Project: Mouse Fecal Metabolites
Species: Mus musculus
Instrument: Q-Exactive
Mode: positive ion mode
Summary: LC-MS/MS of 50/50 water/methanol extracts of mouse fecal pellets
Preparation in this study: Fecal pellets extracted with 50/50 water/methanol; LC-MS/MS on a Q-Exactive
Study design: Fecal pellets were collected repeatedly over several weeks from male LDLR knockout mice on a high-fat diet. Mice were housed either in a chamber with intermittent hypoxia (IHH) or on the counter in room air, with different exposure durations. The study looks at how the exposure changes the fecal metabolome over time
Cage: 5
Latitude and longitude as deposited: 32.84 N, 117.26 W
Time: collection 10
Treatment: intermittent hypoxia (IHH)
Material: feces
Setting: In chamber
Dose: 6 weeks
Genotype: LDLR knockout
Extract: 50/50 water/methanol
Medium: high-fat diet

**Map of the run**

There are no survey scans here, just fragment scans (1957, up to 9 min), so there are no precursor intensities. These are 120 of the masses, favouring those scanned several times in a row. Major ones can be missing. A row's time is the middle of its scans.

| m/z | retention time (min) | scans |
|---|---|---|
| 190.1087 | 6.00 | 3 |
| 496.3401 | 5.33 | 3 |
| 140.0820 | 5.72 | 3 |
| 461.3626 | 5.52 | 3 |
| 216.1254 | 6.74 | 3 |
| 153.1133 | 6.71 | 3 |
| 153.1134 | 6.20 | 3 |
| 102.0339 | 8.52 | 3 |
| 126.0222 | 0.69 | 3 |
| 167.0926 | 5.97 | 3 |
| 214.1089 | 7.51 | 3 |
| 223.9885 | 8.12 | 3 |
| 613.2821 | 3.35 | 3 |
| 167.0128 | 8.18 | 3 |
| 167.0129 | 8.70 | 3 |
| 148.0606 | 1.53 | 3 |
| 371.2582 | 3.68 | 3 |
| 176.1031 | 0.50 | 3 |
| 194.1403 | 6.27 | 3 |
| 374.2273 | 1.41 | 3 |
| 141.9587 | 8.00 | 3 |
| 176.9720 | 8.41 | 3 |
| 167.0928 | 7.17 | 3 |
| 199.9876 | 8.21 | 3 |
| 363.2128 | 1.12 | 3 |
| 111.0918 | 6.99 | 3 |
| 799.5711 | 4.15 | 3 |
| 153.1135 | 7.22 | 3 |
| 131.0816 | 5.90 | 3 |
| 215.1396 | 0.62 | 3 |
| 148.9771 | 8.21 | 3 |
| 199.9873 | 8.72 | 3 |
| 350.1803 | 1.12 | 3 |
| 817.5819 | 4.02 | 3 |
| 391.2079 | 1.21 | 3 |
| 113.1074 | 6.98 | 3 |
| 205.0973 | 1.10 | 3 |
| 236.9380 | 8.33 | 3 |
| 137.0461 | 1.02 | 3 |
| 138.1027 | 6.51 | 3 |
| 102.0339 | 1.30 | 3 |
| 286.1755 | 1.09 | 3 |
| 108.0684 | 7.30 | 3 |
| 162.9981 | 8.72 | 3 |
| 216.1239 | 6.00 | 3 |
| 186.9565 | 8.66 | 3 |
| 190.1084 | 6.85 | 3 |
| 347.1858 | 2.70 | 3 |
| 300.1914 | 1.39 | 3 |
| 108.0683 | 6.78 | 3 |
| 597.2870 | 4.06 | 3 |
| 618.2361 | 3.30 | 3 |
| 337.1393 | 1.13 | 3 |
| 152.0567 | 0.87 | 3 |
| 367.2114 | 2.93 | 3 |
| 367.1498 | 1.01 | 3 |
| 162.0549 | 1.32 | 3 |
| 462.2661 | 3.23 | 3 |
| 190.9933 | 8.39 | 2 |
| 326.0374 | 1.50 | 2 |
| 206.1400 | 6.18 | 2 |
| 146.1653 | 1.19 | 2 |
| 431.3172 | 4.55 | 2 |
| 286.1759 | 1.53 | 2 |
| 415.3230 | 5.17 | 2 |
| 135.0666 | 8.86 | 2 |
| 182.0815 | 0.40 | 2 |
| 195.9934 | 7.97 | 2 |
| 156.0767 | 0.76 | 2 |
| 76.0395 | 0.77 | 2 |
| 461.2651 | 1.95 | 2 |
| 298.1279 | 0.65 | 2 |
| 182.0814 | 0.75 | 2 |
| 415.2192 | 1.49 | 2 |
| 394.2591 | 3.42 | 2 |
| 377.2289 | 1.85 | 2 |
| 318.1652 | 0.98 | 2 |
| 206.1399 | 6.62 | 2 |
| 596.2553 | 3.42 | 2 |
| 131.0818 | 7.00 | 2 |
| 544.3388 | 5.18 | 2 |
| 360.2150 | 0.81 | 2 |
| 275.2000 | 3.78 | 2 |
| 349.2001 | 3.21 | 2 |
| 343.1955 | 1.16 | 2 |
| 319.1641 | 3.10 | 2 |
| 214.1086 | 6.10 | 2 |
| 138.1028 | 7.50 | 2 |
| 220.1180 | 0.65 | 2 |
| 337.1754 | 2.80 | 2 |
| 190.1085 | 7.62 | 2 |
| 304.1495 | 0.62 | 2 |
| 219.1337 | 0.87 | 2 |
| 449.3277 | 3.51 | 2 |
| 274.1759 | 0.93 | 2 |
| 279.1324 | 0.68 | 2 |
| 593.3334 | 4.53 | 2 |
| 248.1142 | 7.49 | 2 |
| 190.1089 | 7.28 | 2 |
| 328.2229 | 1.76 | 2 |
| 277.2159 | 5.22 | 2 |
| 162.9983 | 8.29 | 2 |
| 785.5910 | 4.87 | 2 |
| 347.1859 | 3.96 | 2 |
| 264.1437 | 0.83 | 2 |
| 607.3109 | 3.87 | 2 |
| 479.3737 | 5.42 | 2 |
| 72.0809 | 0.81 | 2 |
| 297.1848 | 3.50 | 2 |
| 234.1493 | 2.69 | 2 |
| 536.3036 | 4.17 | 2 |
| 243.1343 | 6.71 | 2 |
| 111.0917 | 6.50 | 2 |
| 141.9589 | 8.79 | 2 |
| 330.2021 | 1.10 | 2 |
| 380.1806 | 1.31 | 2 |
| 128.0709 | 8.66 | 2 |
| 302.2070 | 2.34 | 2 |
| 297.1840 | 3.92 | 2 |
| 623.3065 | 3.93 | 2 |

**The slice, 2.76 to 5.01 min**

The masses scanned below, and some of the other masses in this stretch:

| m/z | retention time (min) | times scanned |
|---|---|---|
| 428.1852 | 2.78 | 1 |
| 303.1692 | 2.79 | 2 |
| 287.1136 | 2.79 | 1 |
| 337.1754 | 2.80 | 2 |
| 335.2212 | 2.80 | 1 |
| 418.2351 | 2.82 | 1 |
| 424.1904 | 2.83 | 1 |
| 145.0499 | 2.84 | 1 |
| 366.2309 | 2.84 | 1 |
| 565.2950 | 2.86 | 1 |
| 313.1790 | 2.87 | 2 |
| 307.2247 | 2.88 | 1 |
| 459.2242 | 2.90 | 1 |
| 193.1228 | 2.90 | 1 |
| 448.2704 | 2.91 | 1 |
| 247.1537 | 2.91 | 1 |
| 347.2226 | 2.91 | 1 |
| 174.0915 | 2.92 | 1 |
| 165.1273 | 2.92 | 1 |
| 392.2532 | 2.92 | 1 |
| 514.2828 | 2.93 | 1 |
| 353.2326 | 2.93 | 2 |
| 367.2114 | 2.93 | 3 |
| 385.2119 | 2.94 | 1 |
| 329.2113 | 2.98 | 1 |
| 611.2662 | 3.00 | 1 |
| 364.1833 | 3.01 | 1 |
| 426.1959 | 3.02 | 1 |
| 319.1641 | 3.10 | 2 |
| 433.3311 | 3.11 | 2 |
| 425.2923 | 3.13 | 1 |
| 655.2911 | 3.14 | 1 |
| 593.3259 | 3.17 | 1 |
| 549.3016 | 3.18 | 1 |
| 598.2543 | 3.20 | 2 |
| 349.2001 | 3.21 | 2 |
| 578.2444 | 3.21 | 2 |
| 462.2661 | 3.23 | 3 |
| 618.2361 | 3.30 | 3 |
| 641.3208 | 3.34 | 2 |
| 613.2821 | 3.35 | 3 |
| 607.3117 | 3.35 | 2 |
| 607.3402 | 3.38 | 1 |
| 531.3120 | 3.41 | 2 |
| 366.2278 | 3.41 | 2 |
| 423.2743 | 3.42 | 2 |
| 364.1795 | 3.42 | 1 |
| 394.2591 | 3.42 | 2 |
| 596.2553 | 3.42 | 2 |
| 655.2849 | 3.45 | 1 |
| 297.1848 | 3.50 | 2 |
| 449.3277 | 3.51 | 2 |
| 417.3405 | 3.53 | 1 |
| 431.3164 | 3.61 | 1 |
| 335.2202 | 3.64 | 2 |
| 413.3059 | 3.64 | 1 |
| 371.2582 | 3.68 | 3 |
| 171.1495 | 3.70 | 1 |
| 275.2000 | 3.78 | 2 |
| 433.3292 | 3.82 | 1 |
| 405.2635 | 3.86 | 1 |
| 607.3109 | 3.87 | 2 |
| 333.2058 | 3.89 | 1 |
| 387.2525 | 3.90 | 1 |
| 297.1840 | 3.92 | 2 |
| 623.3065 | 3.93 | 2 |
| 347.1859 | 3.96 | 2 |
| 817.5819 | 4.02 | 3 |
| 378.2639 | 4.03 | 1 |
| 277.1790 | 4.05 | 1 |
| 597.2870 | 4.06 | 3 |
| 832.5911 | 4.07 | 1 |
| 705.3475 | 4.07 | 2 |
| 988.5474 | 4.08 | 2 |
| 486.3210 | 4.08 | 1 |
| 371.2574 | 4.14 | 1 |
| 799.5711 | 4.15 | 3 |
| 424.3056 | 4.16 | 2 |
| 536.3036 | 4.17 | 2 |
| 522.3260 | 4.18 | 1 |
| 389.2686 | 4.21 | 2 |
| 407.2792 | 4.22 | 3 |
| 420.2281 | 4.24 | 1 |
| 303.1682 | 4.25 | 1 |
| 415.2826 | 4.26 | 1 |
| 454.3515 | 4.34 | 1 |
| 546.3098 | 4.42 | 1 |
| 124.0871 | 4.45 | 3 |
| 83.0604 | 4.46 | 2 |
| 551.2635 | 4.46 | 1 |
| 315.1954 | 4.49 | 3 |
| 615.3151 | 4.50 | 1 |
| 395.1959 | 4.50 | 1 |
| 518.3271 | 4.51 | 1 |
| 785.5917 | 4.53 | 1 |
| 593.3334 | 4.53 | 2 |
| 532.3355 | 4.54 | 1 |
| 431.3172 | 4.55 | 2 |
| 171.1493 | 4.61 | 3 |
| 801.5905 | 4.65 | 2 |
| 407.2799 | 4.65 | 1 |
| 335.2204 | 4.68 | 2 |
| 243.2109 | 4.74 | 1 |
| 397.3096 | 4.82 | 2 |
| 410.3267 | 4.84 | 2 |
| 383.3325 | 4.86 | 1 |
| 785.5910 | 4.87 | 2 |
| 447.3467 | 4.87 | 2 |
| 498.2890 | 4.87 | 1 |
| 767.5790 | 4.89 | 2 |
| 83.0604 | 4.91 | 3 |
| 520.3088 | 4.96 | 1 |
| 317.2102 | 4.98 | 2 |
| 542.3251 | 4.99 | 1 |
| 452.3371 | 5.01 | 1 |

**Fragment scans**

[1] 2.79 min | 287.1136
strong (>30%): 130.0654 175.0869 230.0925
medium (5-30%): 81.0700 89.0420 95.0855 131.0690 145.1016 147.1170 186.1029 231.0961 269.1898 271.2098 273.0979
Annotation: Best ion formula, uncertain: C14H15N4O3+. Estimated probability 0.88.
Peaks:
81.0700 = C6H9+
95.0855 = C7H11+
130.0654 = C9H8N+
145.1016 = C11H13+
147.1170 = C11H15+
175.0869 = C10H11N2O+
186.1029 = C11H12N3+
230.0925 = C12H12N3O2+ (loss of C2H3NO)
273.0979 = C13H13N4O3+ (loss of CH2)

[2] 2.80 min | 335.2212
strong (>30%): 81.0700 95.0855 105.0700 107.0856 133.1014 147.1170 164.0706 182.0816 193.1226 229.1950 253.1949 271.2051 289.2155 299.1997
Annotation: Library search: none. Formula: undetermined. Losses from the precursor: 2 H2O to 299.1997, CH2O2 to 289.2155, CH2O2 + H2O to 271.2051. Fragments with one fitting formula: 147.1170 C11H15+, 133.1014 C10H13+, 107.0856 C8H11+, 105.0700 C8H9+, 95.0855 C7H11+, 81.0700 C6H9+.

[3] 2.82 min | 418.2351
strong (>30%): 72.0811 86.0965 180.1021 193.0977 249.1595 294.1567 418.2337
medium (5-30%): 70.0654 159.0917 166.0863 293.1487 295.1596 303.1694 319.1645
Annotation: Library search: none. Formula: undetermined. Fragments with one fitting formula: 86.0965 C5H12N+, 72.0811 C4H10N+, 70.0654 C4H8N+. Possible markers: 86.0965 (leucine or isoleucine immonium), 70.0654 (proline immonium).

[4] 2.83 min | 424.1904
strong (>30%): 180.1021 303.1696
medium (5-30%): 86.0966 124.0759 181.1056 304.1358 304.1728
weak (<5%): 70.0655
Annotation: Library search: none. Candidate ion formulas, none certain: C20H30N3O5S+, score 0.63. The first would be C20H29N3O5S as [M+H]+. Assuming C20H30N3O5S+: fragments: 304.1358 C17H22NO2S+, 303.1696 C17H23N2O3+, 180.1021 C10H14NO2+, 124.0759 C7H10NO+, 86.0966 C5H12N+, 70.0655 C4H8N+.

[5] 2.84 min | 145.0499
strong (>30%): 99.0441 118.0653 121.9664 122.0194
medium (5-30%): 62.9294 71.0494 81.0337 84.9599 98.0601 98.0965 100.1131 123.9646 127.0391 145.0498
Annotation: Ion formula C6H9O4+; adduct and structure open. Some main peaks are unassigned, so the spectrum may be mixed.

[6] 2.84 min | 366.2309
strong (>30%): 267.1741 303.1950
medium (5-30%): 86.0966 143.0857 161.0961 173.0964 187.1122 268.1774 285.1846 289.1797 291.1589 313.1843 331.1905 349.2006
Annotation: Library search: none. Formula: undetermined. Fragments with one fitting formula: 143.0857 C11H11+, 86.0966 C5H12N+. Possible markers: 86.0966 (leucine or isoleucine immonium).

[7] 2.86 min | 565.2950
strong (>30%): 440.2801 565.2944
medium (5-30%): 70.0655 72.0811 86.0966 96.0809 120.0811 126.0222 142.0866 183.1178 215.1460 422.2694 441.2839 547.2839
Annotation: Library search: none. Candidate ion formulas, none certain: C29H45N2O7S+, score 0.24. Losses from the precursor: H2O to 547.2839. Fragments with one fitting formula: 120.0811 C8H10N+, 96.0809 C6H10N+, 86.0966 C5H12N+, 72.0811 C4H10N+, 70.0655 C4H8N+. Possible markers: 120.0811 (phenylalanine immonium), 86.0966 (leucine or isoleucine immonium), 70.0655 (proline immonium).

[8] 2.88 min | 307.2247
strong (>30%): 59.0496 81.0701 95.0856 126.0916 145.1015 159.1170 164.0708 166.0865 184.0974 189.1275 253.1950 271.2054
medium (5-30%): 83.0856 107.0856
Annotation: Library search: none. Formula: undetermined. Losses from the precursor: 2 H2O to 271.2054. Fragments with one fitting formula: 159.1170 C12H15+, 145.1015 C11H13+, 107.0856 C8H11+, 95.0856 C7H11+, 83.0856 C6H11+, 81.0701 C6H9+, 59.0496 C3H7O+.

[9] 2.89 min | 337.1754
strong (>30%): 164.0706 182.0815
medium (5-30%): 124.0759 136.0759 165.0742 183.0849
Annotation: Best ion formula, uncertain: C17H25N2O5+. Another ion of the same compound would help confirm this. Estimated probability 0.75.
Peaks:
124.0759 = C7H10NO+
136.0759 = C8H10NO+
164.0706 = C9H10NO2+
182.0815 = C9H12NO3+

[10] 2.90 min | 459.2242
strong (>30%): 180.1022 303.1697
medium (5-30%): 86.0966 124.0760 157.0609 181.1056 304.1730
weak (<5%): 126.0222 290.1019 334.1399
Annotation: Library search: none. Candidate ion formulas, none certain: C23H31N4O6+, score 0.14. Fragments with one fitting formula: 86.0966 C5H12N+.

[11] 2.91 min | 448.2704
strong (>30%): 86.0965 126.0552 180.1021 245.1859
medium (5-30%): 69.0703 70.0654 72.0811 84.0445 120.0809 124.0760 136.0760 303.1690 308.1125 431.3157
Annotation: Best ion formula, uncertain: C25H38NO6+. The call may need more than this one scan. Estimated probability 0.59.
Peaks:
69.0703 = C5H9+
70.0654 = C4H8N+
72.0811 = C4H10N+
84.0445 = C4H6NO+
86.0965 = C5H12N+
120.0809 = C8H10N+
124.0760 = C7H10NO+
126.0552 = C6H8NO2+
136.0760 = C8H10NO+
180.1021 = C10H14NO2+
308.1125 = C15H18NO6+

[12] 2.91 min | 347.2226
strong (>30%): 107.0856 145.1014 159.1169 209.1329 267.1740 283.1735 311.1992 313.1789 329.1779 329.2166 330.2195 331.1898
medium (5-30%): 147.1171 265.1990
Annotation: C21H31O4+; most likely C21H30O4 as [M+H]+. No structure assigned. Estimated probability 0.82.
Peaks:
107.0856 = C8H11+
145.1014 = C11H13+
147.1171 = C11H15+
159.1169 = C12H15+
267.1740 = C19H23O+
311.1992 = C21H27O2+ (loss of 2 H2O)
313.1789 = C20H25O3+
331.1898 = C20H27O4+ (loss of CH4)

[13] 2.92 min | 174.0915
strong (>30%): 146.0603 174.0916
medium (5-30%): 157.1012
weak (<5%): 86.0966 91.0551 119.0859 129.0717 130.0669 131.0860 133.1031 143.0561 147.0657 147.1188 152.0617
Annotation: C11H12NO+; most likely C11H11NO as [M+H]+. No structure assigned. Estimated probability 0.86.
Peaks:
91.0551 = C7H7+ (loss of C4H5NO)
119.0859 = C9H11+ (loss of C2HNO)
131.0860 = C10H11+ (loss of HNCO)
146.0603 = C9H8NO+ (loss of C2H4)
174.0916 = C11H12NO+ (precursor)

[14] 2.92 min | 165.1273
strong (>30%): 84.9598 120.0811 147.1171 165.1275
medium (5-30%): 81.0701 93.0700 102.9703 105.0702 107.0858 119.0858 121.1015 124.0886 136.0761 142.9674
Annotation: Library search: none. Formula: undetermined. Losses from the precursor: H2O to 147.1171, C2H6O to 119.0858. Fragments with one fitting formula: 147.1171 C11H15+, 121.1015 C9H13+, 120.0811 C8H10N+, 119.0858 C9H11+, 107.0858 C8H11+, 105.0702 C8H9+, 93.0700 C7H9+, 81.0701 C6H9+. Possible markers: 120.0811 (phenylalanine immonium).

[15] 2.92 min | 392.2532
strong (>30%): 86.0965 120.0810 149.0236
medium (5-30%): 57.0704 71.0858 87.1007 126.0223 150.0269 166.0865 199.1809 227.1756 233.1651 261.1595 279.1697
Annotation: [M+H]+ of C21H33N3O4; a weak lead is Leu-Leu-Phe, CC(C)CC(N)C(=O)NC(CC(C)C)C(=O)NC(Cc1ccccc1)C(=O)O or something close to it. Estimated probability 0.52. Class: Polypeptides.
Chance of each structure for C21H33N3O4 [M+H]+:
Leu-Leu-Phe, CC(C)CC(N)C(=O)NC(CC(C)C)C(=O)NC(Cc1ccccc1)C(=O)O 0.23
Leu-Ile-Phe, CCC(C)C(NC(=O)C(N)CC(C)C)C(=O)NC(Cc1ccccc1)C(=O)O 0.10
Ile-Leu-Phe, CCC(C)C(N)C(=O)NC(CC(C)C)C(=O)NC(Cc1ccccc1)C(=O)O 0.06
Ile-Ile-Phe, CCC(C)C(N)C(=O)NC(C(=O)NC(Cc1ccccc1)C(=O)O)C(C)CC 0.06
none of these 0.55
Peaks:
57.0704 = C4H9+
71.0858 = C5H11+
86.0965 = C5H12N+
120.0810 = C8H10N+
149.0236 = C8H5O3+
166.0865 = C9H12NO2+
199.1809 = C11H23N2O+
227.1756 = C12H23N2O2+
233.1651 = C14H21N2O+
261.1595 = C15H21N2O2+
279.1697 = C15H23N2O3+

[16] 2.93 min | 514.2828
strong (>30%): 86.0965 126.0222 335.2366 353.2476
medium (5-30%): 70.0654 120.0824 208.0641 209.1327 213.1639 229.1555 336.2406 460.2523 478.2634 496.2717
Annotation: C26H44NO7S+; most likely C26H43NO7S as [M+H]+. No structure assigned. Estimated probability 0.77.
Chance of each structure for C26H43NO7S [M+H]+:
7-oxo-taurodeoxycholate, CC(CCC(=O)NCCS(=O)(=O)O)C1CCC2C3C(=O)CC4CC(O)CCC4(C)C3CC(O)C12C 0.11
CC(CCC(=O)NCCS(=O)(=O)O)C1CCC2C3C(=O)C(O)C4CC(O)CCC4(C)C3CCC12C (in silico) 0.06
none of these 0.83
Peaks:
70.0654 = C4H8N+
86.0965 = C5H12N+
126.0222 = C2H8NO3S+
208.0641 = C7H14NO4S+
209.1327 = C16H17+
213.1639 = C16H21+
335.2366 = C24H31O+
353.2476 = C24H33O2+
460.2523 = C26H38NO4S+ (loss of 3 H2O)
478.2634 = C26H40NO5S+ (loss of 2 H2O)
496.2717 = C26H42NO6S+ (loss of H2O)

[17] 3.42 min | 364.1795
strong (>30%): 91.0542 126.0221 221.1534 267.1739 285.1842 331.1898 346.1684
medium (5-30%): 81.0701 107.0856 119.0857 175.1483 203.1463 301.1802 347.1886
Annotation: A weak lead: FA 14:2;O2 amide of taurine, C16H29NO6S, [M+H]+. A better scan would help confirm this. Estimated probability 0.62.
Peaks:
81.0701 = C6H9+
91.0542 = C7H7+
107.0856 = C8H11+
119.0857 = C9H11+
126.0221 = C2H8NO3S+
175.1483 = C13H19+
203.1463 = C11H23OS+
221.1534 = C14H21O2+
346.1684 = C16H28NO5S+ (loss of H2O)

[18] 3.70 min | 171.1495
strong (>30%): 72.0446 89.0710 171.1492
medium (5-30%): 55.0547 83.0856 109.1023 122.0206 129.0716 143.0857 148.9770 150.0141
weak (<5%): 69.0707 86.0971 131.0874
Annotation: [M+H]+ of C9H18N2O; best candidate, uncertain: 3-Cyclohexyl-1,1-dimethylurea, CN(C)C(=O)NC1CCCCC1. Estimated probability 0.62.
Chance of each structure for C9H18N2O [M+H]+:
3-Cyclohexyl-1,1-dimethylurea, CN(C)C(=O)NC1CCCCC1 0.62
none of these 0.38
Peaks:
55.0547 = C4H7+
69.0707 = C5H9+
72.0446 = C3H6NO+ (loss of C6H13N)
83.0856 = C6H11+ (loss of C3H8N2O)
86.0971 = C5H12N+ (loss of C4H7NO)
89.0710 = C3H9N2O+ (loss of C6H10)
109.1023 = C8H13+ (loss of CH6N2O)
171.1492 = C9H19N2O+ (precursor)

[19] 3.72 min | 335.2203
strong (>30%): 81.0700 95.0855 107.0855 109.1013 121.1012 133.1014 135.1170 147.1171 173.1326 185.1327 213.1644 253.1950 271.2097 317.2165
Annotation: C20H31O4+; most likely C20H30O4 as [M+H]+. No structure assigned. Estimated probability 0.88.
Chance of each structure for C20H30O4 [M+H]+:
C=CC1(C)CC(O)C2(CCC3C(C)(C(=O)O)CCCC3(C)C2=O)C1 0.12
CC1(C(=O)O)CCCC2(C)C3CCC4CC3(CCC12)CC4C(=O)O 0.06
CC(C)C1=CC23CCC4C(C)(C(=O)O)CCCC4(C)C2CC1OO3 0.05
CC1C(=O)C23CCC4C(C)(C(=O)O)CCCC4(C)C2(O)CCC1C3 0.04
Agathic acid, C=C1CCC2C(C)(C(=O)O)CCCC2(C)C1CCC(C)=CC(=O)O 0.03
none of these 0.70
Peaks:
81.0700 = C6H9+
95.0855 = C7H11+
107.0855 = C8H11+
109.1013 = C8H13+
121.1012 = C9H13+
133.1014 = C10H13+
135.1170 = C10H15+
147.1171 = C11H15+
173.1326 = C13H17+
185.1327 = C14H17+
213.1644 = C16H21+
253.1950 = C19H25+

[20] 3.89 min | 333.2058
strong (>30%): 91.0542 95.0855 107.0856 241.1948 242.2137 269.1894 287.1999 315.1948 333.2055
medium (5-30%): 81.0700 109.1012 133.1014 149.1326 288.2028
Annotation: C20H29O4+; most likely C20H28O4 as [M+H]+. No structure assigned. Estimated probability 0.82.
Peaks:
81.0700 = C6H9+
91.0542 = C7H7+
95.0855 = C7H11+
107.0856 = C8H11+
109.1012 = C8H13+
133.1014 = C10H13+
149.1326 = C11H17+
241.1948 = C18H25+ (loss of C2H4O4)
269.1894 = C19H25O+ (loss of CH2O2 + H2O)
287.1999 = C19H27O2+ (loss of CH2O2)
315.1948 = C20H27O3+ (loss of H2O)
333.2055 = C20H29O4+ (precursor)

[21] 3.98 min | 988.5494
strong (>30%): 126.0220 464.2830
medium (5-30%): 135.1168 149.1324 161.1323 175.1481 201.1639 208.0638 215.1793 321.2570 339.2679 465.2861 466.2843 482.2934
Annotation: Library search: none. Formula: undetermined. Fragments with one fitting formula: 161.1323 C12H17+, 149.1324 C11H17+, 135.1168 C10H15+.

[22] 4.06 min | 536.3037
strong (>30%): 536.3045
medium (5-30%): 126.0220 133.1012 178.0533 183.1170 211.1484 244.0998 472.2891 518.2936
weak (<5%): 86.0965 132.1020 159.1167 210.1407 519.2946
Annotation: Best ion formula, uncertain: C27H47NNaO6S+. Another ion of the same compound would help confirm this. Estimated probability 0.52.
Peaks:
86.0965 = C5H12N+
126.0220 = C2H8NO3S+
132.1020 = C6H14NO2+
133.1012 = C10H13+
159.1167 = C12H15+
178.0533 = C6H12NO3S+
472.2891 = C26H43NNaO3S+ (loss of CH2O2 + H2O)
518.2936 = C27H45NNaO5S+ (loss of H2O)
536.3045 = C27H47NNaO6S+ (precursor)

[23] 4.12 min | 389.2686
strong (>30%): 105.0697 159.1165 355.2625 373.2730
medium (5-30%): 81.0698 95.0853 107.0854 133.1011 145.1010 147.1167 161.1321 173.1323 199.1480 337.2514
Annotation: Ion formula C24H37O4+; adduct and structure open. Estimated probability 0.99. Class: Steroids and steroid derivatives. Possibly formed in the source.
Peaks:
81.0698 = C6H9+
95.0853 = C7H11+
105.0697 = C8H9+
107.0854 = C8H11+
133.1011 = C10H13+
145.1010 = C11H13+
147.1167 = C11H15+
159.1165 = C12H15+
161.1321 = C12H17+
173.1323 = C13H17+
199.1480 = C15H19+

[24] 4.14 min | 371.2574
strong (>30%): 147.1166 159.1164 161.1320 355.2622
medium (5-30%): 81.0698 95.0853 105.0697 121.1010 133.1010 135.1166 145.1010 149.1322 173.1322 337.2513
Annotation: Ion formula C24H35O3+; adduct and structure open. Estimated probability 0.96.
Peaks:
81.0698 = C6H9+
95.0853 = C7H11+
105.0697 = C8H9+
121.1010 = C9H13+
133.1010 = C10H13+
135.1166 = C10H15+
145.1010 = C11H13+
147.1166 = C11H15+
149.1322 = C11H17+
159.1164 = C12H15+
161.1320 = C12H17+
173.1322 = C13H17+

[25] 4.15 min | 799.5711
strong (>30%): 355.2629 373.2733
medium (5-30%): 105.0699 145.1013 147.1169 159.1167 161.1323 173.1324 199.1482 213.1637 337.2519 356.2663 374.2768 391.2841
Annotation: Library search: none. Formula: undetermined. Fragments with one fitting formula: 173.1324 C13H17+, 161.1323 C12H17+, 159.1167 C12H15+, 147.1169 C11H15+, 145.1013 C11H13+, 105.0699 C8H9+.

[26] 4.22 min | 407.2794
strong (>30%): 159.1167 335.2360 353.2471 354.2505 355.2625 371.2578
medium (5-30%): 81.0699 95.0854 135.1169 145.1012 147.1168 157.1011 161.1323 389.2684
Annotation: [M+H]+ of C24H38O5; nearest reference CC(CCC(=O)O)C1CCC2C3C(=O)C(O)C4CC(O)CCC4(C)C3CCC12C, or a close isomer.
Peaks:
81.0699 = C6H9+
95.0854 = C7H11+
135.1169 = C10H15+
145.1012 = C11H13+
147.1168 = C11H15+
157.1011 = C12H13+
159.1167 = C12H15+
161.1323 = C12H17+
335.2360 = C24H31O+
353.2471 = C24H33O2+ (loss of 3 H2O)
371.2578 = C24H35O3+ (loss of 2 H2O)
389.2684 = C24H37O4+ (loss of H2O)

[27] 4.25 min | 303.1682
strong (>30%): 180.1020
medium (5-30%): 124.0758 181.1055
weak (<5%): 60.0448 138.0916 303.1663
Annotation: Best ion formula, uncertain: C17H23N2O3+. Estimated probability 0.53.
Peaks:
124.0758 = C7H10NO+
180.1020 = C10H14NO2+

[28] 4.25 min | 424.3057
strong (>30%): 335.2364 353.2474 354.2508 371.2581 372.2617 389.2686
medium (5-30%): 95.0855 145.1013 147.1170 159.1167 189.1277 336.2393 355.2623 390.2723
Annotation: Appears at about the same time as scan 26, and together they fit one molecule, C24H38O5, as [M+H]+ there and [M+NH4]+ here. Likely CC(CCC(=O)O)C1CCC2C3C(=O)C(O)C4CC(O)CCC4(C)C3CCC12C or a close isomer (C24H38O5, [M+NH4]+). Estimated probability 0.74.
Chance of each structure for C24H38O5 [M+NH4]+:
CC(CCC(=O)O)C1CCC2C3C(=O)C(O)C4CC(O)CCC4(C)C3CCC12C 0.14
none of these 0.86
Peaks:
95.0855 = C7H11+
145.1013 = C11H13+
147.1170 = C11H15+
159.1167 = C12H15+
189.1277 = C13H17O+
335.2364 = C24H31O+
353.2474 = C24H33O2+
371.2581 = C24H35O3+ (loss of 2 H2O + NH3)
389.2686 = C24H37O4+ (loss of H2O + NH3)

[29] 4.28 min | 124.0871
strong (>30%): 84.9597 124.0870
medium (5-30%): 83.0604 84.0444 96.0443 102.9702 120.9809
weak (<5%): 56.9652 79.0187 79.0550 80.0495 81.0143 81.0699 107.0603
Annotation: Best ion formula, uncertain: C6H10N3+.

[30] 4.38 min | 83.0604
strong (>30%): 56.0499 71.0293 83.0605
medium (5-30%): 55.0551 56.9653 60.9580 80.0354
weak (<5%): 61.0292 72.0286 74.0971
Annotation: [M+H]+ of C4H6N2; best candidate, uncertain: Fomepizole, Cc1cn[nH]c1.

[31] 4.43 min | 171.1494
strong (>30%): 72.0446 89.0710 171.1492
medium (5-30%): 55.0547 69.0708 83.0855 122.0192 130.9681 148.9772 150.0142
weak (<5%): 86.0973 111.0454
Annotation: [M+H]+ of C9H18N2O; best candidate, uncertain: 3-Cyclohexyl-1,1-dimethylurea, CN(C)C(=O)NC1CCCCC1. Estimated probability 0.62.
Chance of each structure for C9H18N2O [M+H]+:
3-Cyclohexyl-1,1-dimethylurea, CN(C)C(=O)NC1CCCCC1 0.62
none of these 0.38
Peaks:
55.0547 = C4H7+
69.0708 = C5H9+
72.0446 = C3H6NO+ (loss of C6H13N)
83.0855 = C6H11+ (loss of C3H8N2O)
86.0973 = C5H12N+ (loss of C4H7NO)
89.0710 = C3H9N2O+ (loss of C6H10)
171.1492 = C9H19N2O+ (precursor)

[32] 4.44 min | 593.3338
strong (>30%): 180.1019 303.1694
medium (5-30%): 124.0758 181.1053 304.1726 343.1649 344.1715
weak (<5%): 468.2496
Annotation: [M+H]+ of C33H44N4O6; best candidate, uncertain: Urobilinogen, CCC1=C(C)C(Cc2[nH]c(Cc3[nH]c(CC4NC(=O)C(C)=C4CC)c(C)c3CCC(=O)O)c(CCC(=O)O)c2C)NC1=O. Estimated probability 0.65.
Chance of each structure for C33H44N4O6 [M+H]+:
Urobilinogen, CCC1=C(C)C(Cc2[nH]c(Cc3[nH]c(CC4NC(=O)C(C)=C4CC)c(C)c3CCC(=O)O)c(CCC(=O)O)c2C)NC1=O 0.65
CCC1=C(C)C(Cc2[nH]c(Cc3[nH]c(CC4NC(=O)C(CC)=C4C)c(C)c3CCC(=O)O)c(CCC(=O)O)c2C)NC1=O 0.06
none of these 0.29
Peaks:
124.0758 = C7H10NO+
180.1019 = C10H14NO2+
303.1694 = C17H23N2O3+
343.1649 = C19H23N2O4+

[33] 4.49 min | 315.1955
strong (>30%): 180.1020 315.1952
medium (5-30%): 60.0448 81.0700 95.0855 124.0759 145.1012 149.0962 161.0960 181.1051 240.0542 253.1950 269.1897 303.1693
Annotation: Ion formula C20H27O3+; adduct and structure open. Some main peaks are unassigned, so the spectrum may be mixed.

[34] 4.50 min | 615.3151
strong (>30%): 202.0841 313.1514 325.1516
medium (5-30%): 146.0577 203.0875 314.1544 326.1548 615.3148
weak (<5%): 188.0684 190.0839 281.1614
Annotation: Elutes with scan 32, and together they fit one molecule, C33H44N4O6, as [M+H]+ there and [M+Na]+ here. Likely Urobilinogen, CCC1=C(C)C(Cc2[nH]c(Cc3[nH]c(CC4NC(=O)C(C)=C4CC)c(C)c3CCC(=O)O)c(CCC(=O)O)c2C)NC1=O (C33H44N4O6, [M+Na]+). Estimated probability 0.73.
Chance of each structure for C33H44N4O6 [M+Na]+:
Urobilinogen, CCC1=C(C)C(Cc2[nH]c(Cc3[nH]c(CC4NC(=O)C(C)=C4CC)c(C)c3CCC(=O)O)c(CCC(=O)O)c2C)NC1=O 0.73
CCC1=C(C)C(Cc2[nH]c(Cc3[nH]c(CC4NC(=O)C(CC)=C4C)c(C)c3CCC(=O)O)c(CCC(=O)O)c2C)NC1=O 0.08
none of these 0.19
Peaks:
146.0577 = C7H9NNaO+
188.0684 = C9H11NNaO2+
190.0839 = C9H13NNaO2+
202.0841 = C10H13NNaO2+
615.3148 = C33H44N4NaO6+ (precursor)

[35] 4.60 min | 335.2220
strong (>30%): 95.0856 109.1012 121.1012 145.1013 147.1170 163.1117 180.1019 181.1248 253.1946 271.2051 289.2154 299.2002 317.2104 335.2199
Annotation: C20H31O4+; most likely C20H30O4 as [M+H]+. No structure assigned. Estimated probability 0.82.
Chance of each structure for C20H30O4 [M+H]+:
C=CC1(C)CC(O)C2(CCC3C(C)(C(=O)O)CCCC3(C)C2=O)C1 0.39
Agathic acid, C=C1CCC2C(C)(C(=O)O)CCCC2(C)C1CCC(C)=CC(=O)O 0.09
CC1(C(=O)O)CCCC2(C)C1CCC13CC4CC(O)(CCC21)C3O4 0.04
CC1(O)C(=O)C23CCC4C(C)(C(=O)O)CCCC4(C)C2CCC1C3 0.04
none of these 0.44
Peaks:
95.0856 = C7H11+
109.1012 = C8H13+
121.1012 = C9H13+
145.1013 = C11H13+
147.1170 = C11H15+
163.1117 = C11H15O+
253.1946 = C19H25+
271.2051 = C19H27O+ (loss of CH2O2 + H2O)
289.2154 = C19H29O2+ (loss of CH2O2)
299.2002 = C20H27O2+ (loss of 2 H2O)
317.2104 = C20H29O3+ (loss of H2O)
335.2199 = C20H31O4+ (precursor)

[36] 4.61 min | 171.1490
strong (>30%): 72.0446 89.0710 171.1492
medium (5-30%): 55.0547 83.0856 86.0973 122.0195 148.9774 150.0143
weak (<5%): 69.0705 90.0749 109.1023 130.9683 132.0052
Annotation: [M+H]+ of C9H18N2O; best candidate, uncertain: 3-Cyclohexyl-1,1-dimethylurea, CN(C)C(=O)NC1CCCCC1. Estimated probability 0.62.
Chance of each structure for C9H18N2O [M+H]+:
3-Cyclohexyl-1,1-dimethylurea, CN(C)C(=O)NC1CCCCC1 0.62
none of these 0.38
Peaks:
55.0547 = C4H7+
69.0705 = C5H9+
72.0446 = C3H6NO+ (loss of C6H13N)
83.0856 = C6H11+ (loss of C3H8N2O)
86.0973 = C5H12N+ (loss of C4H7NO)
89.0710 = C3H9N2O+ (loss of C6H10)
109.1023 = C8H13+ (loss of CH6N2O)
171.1492 = C9H19N2O+ (precursor)

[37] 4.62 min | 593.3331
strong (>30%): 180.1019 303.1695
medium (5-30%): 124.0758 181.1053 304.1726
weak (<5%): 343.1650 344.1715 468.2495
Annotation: Appears at about the same time as scan 34, and together they fit one molecule, C33H44N4O6, as [M+Na]+ there and [M+H]+ here. [M+H]+ of C33H44N4O6; best candidate, uncertain: Urobilinogen, CCC1=C(C)C(Cc2[nH]c(Cc3[nH]c(CC4NC(=O)C(C)=C4CC)c(C)c3CCC(=O)O)c(CCC(=O)O)c2C)NC1=O. Estimated probability 0.65. Class: Tetrapyrroles and derivatives.
Chance of each structure for C33H44N4O6 [M+H]+:
Urobilinogen, CCC1=C(C)C(Cc2[nH]c(Cc3[nH]c(CC4NC(=O)C(C)=C4CC)c(C)c3CCC(=O)O)c(CCC(=O)O)c2C)NC1=O 0.65
CCC1=C(C)C(Cc2[nH]c(Cc3[nH]c(CC4NC(=O)C(CC)=C4C)c(C)c3CCC(=O)O)c(CCC(=O)O)c2C)NC1=O 0.06
none of these 0.29
Peaks:
124.0758 = C7H10NO+
180.1019 = C10H14NO2+
303.1695 = C17H23N2O3+

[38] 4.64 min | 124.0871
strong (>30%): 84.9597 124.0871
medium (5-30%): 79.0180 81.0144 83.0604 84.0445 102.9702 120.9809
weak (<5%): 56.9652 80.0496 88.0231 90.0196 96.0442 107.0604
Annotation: Best ion formula, uncertain: C6H10N3+. Another ion of the same compound would help confirm this.

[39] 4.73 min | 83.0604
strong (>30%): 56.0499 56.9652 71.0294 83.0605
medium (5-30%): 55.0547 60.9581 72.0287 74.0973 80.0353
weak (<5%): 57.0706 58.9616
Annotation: [M+H]+ of C4H6N2; best candidate, uncertain: Fomepizole, Cc1cn[nH]c1.

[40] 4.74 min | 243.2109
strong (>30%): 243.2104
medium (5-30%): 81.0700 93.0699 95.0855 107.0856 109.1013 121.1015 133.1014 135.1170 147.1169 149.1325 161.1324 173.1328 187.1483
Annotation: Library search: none. Formula: undetermined. Losses from the precursor: C4H8 to 187.1483. Fragments with one fitting formula: 173.1328 C13H17+, 161.1324 C12H17+, 149.1325 C11H17+, 147.1169 C11H15+, 135.1170 C10H15+, 133.1014 C10H13+, 121.1015 C9H13+, 109.1013 C8H13+, 107.0856 C8H11+, 95.0855 C7H11+, 93.0699 C7H9+, 81.0700 C6H9+.

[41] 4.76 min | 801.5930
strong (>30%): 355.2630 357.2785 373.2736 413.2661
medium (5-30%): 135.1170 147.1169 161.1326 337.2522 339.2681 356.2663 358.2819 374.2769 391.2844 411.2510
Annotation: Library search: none. Formula: undetermined. Fragments with one fitting formula: 161.1326 C12H17+, 147.1169 C11H15+, 135.1170 C10H15+.

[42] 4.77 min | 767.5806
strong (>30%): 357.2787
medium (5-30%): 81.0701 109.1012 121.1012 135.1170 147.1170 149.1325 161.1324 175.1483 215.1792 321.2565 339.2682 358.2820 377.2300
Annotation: [M+H]+ of C48H78O7; a weak lead is CC(CCC(=O)OC1CCC2(C)C(CCC3C2CC(O)C2(C)C(C(C)CCC(=O)O)CCC32)C1)C1CCC2C3CCC4CC(O)CCC4(C)C3CC(O)C12C or something close to it. Estimated probability 0.51.
Peaks:
81.0701 = C6H9+
109.1012 = C8H13+
121.1012 = C9H13+
135.1170 = C10H15+
147.1170 = C11H15+
149.1325 = C11H17+
161.1324 = C12H17+
175.1483 = C13H19+
215.1792 = C16H23+
321.2565 = C24H33+
339.2682 = C24H35O+
357.2787 = C24H37O2+
377.2300 = C22H33O5+

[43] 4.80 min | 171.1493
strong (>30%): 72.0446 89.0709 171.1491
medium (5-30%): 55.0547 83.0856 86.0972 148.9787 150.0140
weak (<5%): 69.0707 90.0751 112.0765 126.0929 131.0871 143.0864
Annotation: C9H19N2O+; most likely C9H18N2O as [M+H]+. No structure assigned. Estimated probability 0.87.
Chance of each structure for C9H18N2O [M+H]+:
3-Cyclohexyl-1,1-dimethylurea, CN(C)C(=O)NC1CCCCC1 0.16
none of these 0.84
Peaks:
55.0547 = C4H7+
69.0707 = C5H9+
72.0446 = C3H6NO+ (loss of C6H13N)
83.0856 = C6H11+ (loss of C3H8N2O)
86.0972 = C5H12N+ (loss of C4H7NO)
89.0709 = C3H9N2O+ (loss of C6H10)
171.1491 = C9H19N2O+ (precursor)

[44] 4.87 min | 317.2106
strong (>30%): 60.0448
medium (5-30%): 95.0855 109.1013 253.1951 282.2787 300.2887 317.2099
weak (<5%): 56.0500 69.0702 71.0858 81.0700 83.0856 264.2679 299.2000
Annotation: Ion formula C18H30NaO3+; adduct and structure open. Another ion of the same compound would help confirm this. Some main peaks are unassigned, so the spectrum may be mixed.

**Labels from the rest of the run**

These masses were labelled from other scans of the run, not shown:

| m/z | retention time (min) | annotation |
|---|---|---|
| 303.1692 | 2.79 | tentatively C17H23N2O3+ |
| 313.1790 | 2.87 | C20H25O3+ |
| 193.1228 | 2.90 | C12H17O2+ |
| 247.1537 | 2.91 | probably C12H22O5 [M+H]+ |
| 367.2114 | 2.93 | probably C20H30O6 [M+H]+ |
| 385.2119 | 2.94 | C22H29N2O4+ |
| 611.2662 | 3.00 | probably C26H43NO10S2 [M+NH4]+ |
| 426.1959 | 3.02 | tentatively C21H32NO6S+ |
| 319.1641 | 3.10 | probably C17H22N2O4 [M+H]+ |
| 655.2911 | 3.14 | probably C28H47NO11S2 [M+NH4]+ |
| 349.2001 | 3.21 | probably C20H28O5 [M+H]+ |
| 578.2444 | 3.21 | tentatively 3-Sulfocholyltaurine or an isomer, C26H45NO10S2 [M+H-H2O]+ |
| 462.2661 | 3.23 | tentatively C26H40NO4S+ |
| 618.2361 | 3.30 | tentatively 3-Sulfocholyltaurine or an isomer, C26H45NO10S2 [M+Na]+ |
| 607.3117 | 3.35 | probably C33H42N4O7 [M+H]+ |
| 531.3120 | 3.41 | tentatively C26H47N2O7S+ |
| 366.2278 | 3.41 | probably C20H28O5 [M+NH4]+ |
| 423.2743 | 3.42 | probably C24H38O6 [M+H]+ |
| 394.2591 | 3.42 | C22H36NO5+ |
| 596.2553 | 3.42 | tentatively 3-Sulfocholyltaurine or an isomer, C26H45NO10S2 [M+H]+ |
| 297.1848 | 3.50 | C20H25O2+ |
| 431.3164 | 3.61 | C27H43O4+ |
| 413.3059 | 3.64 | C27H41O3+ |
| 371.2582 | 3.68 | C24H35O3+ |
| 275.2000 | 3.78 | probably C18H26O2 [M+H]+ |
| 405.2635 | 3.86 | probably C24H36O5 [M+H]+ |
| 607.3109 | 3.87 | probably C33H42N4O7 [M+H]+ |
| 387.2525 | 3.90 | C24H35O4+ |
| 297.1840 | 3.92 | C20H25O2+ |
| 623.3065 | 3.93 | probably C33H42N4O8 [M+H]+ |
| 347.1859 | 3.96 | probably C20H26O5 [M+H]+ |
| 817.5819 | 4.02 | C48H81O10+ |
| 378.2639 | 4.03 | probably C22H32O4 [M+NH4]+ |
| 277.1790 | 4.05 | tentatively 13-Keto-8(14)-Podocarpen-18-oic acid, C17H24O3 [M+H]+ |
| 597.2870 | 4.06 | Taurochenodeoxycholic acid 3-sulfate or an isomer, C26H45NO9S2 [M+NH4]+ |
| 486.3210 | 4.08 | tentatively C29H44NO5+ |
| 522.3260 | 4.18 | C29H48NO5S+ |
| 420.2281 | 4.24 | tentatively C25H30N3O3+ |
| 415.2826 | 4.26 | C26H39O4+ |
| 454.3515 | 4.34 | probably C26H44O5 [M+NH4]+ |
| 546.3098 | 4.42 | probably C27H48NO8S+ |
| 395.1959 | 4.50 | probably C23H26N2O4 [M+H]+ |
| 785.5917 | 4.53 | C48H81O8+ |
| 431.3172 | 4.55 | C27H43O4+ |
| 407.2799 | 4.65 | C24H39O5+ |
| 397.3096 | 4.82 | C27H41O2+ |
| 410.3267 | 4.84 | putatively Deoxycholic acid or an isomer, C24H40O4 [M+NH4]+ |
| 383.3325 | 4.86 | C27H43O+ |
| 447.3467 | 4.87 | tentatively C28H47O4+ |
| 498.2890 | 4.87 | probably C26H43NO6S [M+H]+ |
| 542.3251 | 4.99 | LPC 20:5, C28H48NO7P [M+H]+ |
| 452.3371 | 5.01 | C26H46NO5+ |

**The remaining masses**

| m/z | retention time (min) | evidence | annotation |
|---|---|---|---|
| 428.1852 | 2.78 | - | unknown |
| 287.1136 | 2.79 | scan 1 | tentatively C14H15N4O3+ |
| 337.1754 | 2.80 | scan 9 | tentatively C17H25N2O5+ |
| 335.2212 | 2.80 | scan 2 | unknown |
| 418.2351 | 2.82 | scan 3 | unknown |
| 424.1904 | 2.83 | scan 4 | unknown |
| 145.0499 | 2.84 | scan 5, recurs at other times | probably C6H9O4+ (the spectrum may be mixed) (perhaps background, or a peak's tail) |
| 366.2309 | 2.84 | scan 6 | unknown |
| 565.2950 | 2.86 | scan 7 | unknown |
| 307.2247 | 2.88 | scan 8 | unknown |
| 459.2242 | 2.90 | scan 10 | unknown |
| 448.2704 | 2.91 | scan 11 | tentatively C25H38NO6+ |
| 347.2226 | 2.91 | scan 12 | probably C21H30O4 [M+H]+ |
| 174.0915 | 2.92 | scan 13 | probably C11H11NO [M+H]+ |
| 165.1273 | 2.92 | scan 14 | unknown |
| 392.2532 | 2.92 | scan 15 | tentatively Leu-Leu-Phe or an isomer, C21H33N3O4 [M+H]+ |
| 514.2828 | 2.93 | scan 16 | probably C26H43NO7S [M+H]+ |
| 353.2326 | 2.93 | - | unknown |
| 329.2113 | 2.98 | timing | probably [M+H-H2O]+ of the molecule that gives 347.2226 (C21H30O4) |
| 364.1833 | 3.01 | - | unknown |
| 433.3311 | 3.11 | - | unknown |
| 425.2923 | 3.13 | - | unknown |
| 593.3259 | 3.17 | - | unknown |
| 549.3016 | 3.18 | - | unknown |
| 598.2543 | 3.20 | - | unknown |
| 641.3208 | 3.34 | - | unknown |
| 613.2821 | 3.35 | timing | probably [M+NH4]+ of the molecule that gives 596.2553 (tentatively 3-Sulfocholyltaurine or an isomer) |
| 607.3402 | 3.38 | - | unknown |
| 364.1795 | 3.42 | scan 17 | tentatively FA 14:2;O2 amide of taurine, C16H29NO6S [M+H]+ |
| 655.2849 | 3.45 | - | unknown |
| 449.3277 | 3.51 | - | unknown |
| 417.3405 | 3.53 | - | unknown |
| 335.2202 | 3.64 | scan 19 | probably C20H30O4 [M+H]+ |
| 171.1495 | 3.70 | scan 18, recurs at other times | tentatively 3-Cyclohexyl-1,1-dimethylurea, C9H18N2O [M+H]+ (perhaps background, or a peak's tail) |
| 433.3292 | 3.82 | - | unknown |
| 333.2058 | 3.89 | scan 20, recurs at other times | probably C20H28O4 [M+H]+ (perhaps background, or a peak's tail) |
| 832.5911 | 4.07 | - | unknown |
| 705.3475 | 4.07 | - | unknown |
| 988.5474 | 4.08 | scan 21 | unknown |
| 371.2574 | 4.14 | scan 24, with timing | probably [M+H-2H2O]+ of the molecule that gives 424.3056 (C24H38O5) |
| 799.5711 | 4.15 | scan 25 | unknown |
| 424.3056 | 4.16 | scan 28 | likely CC(CCC(=O)O)C1CCC2C3C(=O)C(O)C4CC(O)CCC4(C)C3CCC12C or an isomer, C24H38O5 [M+NH4]+ |
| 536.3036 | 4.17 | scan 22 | tentatively C27H47NNaO6S+ |
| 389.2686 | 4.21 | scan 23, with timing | probably [M+H-H2O]+ of the molecule that gives 424.3056 (C24H38O5) |
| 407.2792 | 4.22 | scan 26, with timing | probably [M+H]+ of the molecule that gives 424.3056 (C24H38O5) |
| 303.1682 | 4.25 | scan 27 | tentatively C17H23N2O3+ |
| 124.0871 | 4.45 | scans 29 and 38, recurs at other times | tentatively C6H10N3+ (perhaps background, or a peak's tail) |
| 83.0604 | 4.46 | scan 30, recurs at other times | tentatively Fomepizole, C4H6N2 [M+H]+ (perhaps background, or a peak's tail) |
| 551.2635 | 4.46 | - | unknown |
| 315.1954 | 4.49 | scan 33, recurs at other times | probably C20H27O3+ (the spectrum may be mixed) (perhaps background, or a peak's tail) |
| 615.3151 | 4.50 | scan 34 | likely Urobilinogen, C33H44N4O6 [M+Na]+ |
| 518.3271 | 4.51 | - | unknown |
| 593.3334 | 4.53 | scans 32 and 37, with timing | probably [M+H]+ of the molecule that gives 615.3151 (likely Urobilinogen) |
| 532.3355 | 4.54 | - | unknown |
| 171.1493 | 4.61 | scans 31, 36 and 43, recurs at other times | tentatively 3-Cyclohexyl-1,1-dimethylurea, C9H18N2O [M+H]+ (perhaps background, or a peak's tail) |
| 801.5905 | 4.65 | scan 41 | unknown |
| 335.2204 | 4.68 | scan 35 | probably C20H30O4 [M+H]+ |
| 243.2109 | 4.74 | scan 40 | unknown |
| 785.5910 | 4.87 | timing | probably [2M+H]+ of the molecule that gives 410.3267 (putatively Deoxycholic acid or an isomer) |
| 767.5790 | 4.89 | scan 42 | tentatively CC(CCC(=O)OC1CCC2(C)C(CCC3C2CC(O)C2(C)C(C(C)CCC(=O)O)CCC32)C1)C1CCC2C3CCC4CC(O)CCC4(C)C3CC(O)C12C or an isomer, C48H78O7 [M+H]+ |
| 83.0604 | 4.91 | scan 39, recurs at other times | tentatively Fomepizole, C4H6N2 [M+H]+ (perhaps background, or a peak's tail) |
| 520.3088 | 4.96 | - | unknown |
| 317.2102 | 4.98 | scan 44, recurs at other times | probably C18H30NaO3+ (the spectrum may be mixed) (perhaps background, or a peak's tail) |

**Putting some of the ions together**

- At 2.91 min, 2 masses probably come from one molecule, C21H30O4: 347.2226 [M+H]+ and 329.2113 [M+H-H2O]+.
- At 3.42 min, 2 masses probably come from one molecule, tentatively 3-Sulfocholyltaurine or an isomer (C26H45NO10S2): 596.2553 [M+H]+ and 613.2821 [M+NH4]+.
- At 4.16 min, 4 masses probably come from one molecule, likely CC(CCC(=O)O)C1CCC2C3C(=O)C(O)C4CC(O)CCC4(C)C3CCC12C or an isomer (C24H38O5): 424.3056 [M+NH4]+, 407.2792 [M+H]+, 389.2686 [M+H-H2O]+ and 371.2574 [M+H-2H2O]+.
- At 4.50 min, 2 masses probably come from one molecule, likely Urobilinogen (C33H44N4O6): 615.3151 [M+Na]+ and 593.3334 [M+H]+.
- At 4.84 min, 2 masses probably come from one molecule, putatively Deoxycholic acid or an isomer (C24H40O4): 410.3267 [M+NH4]+ and 785.5910 [2M+H]+.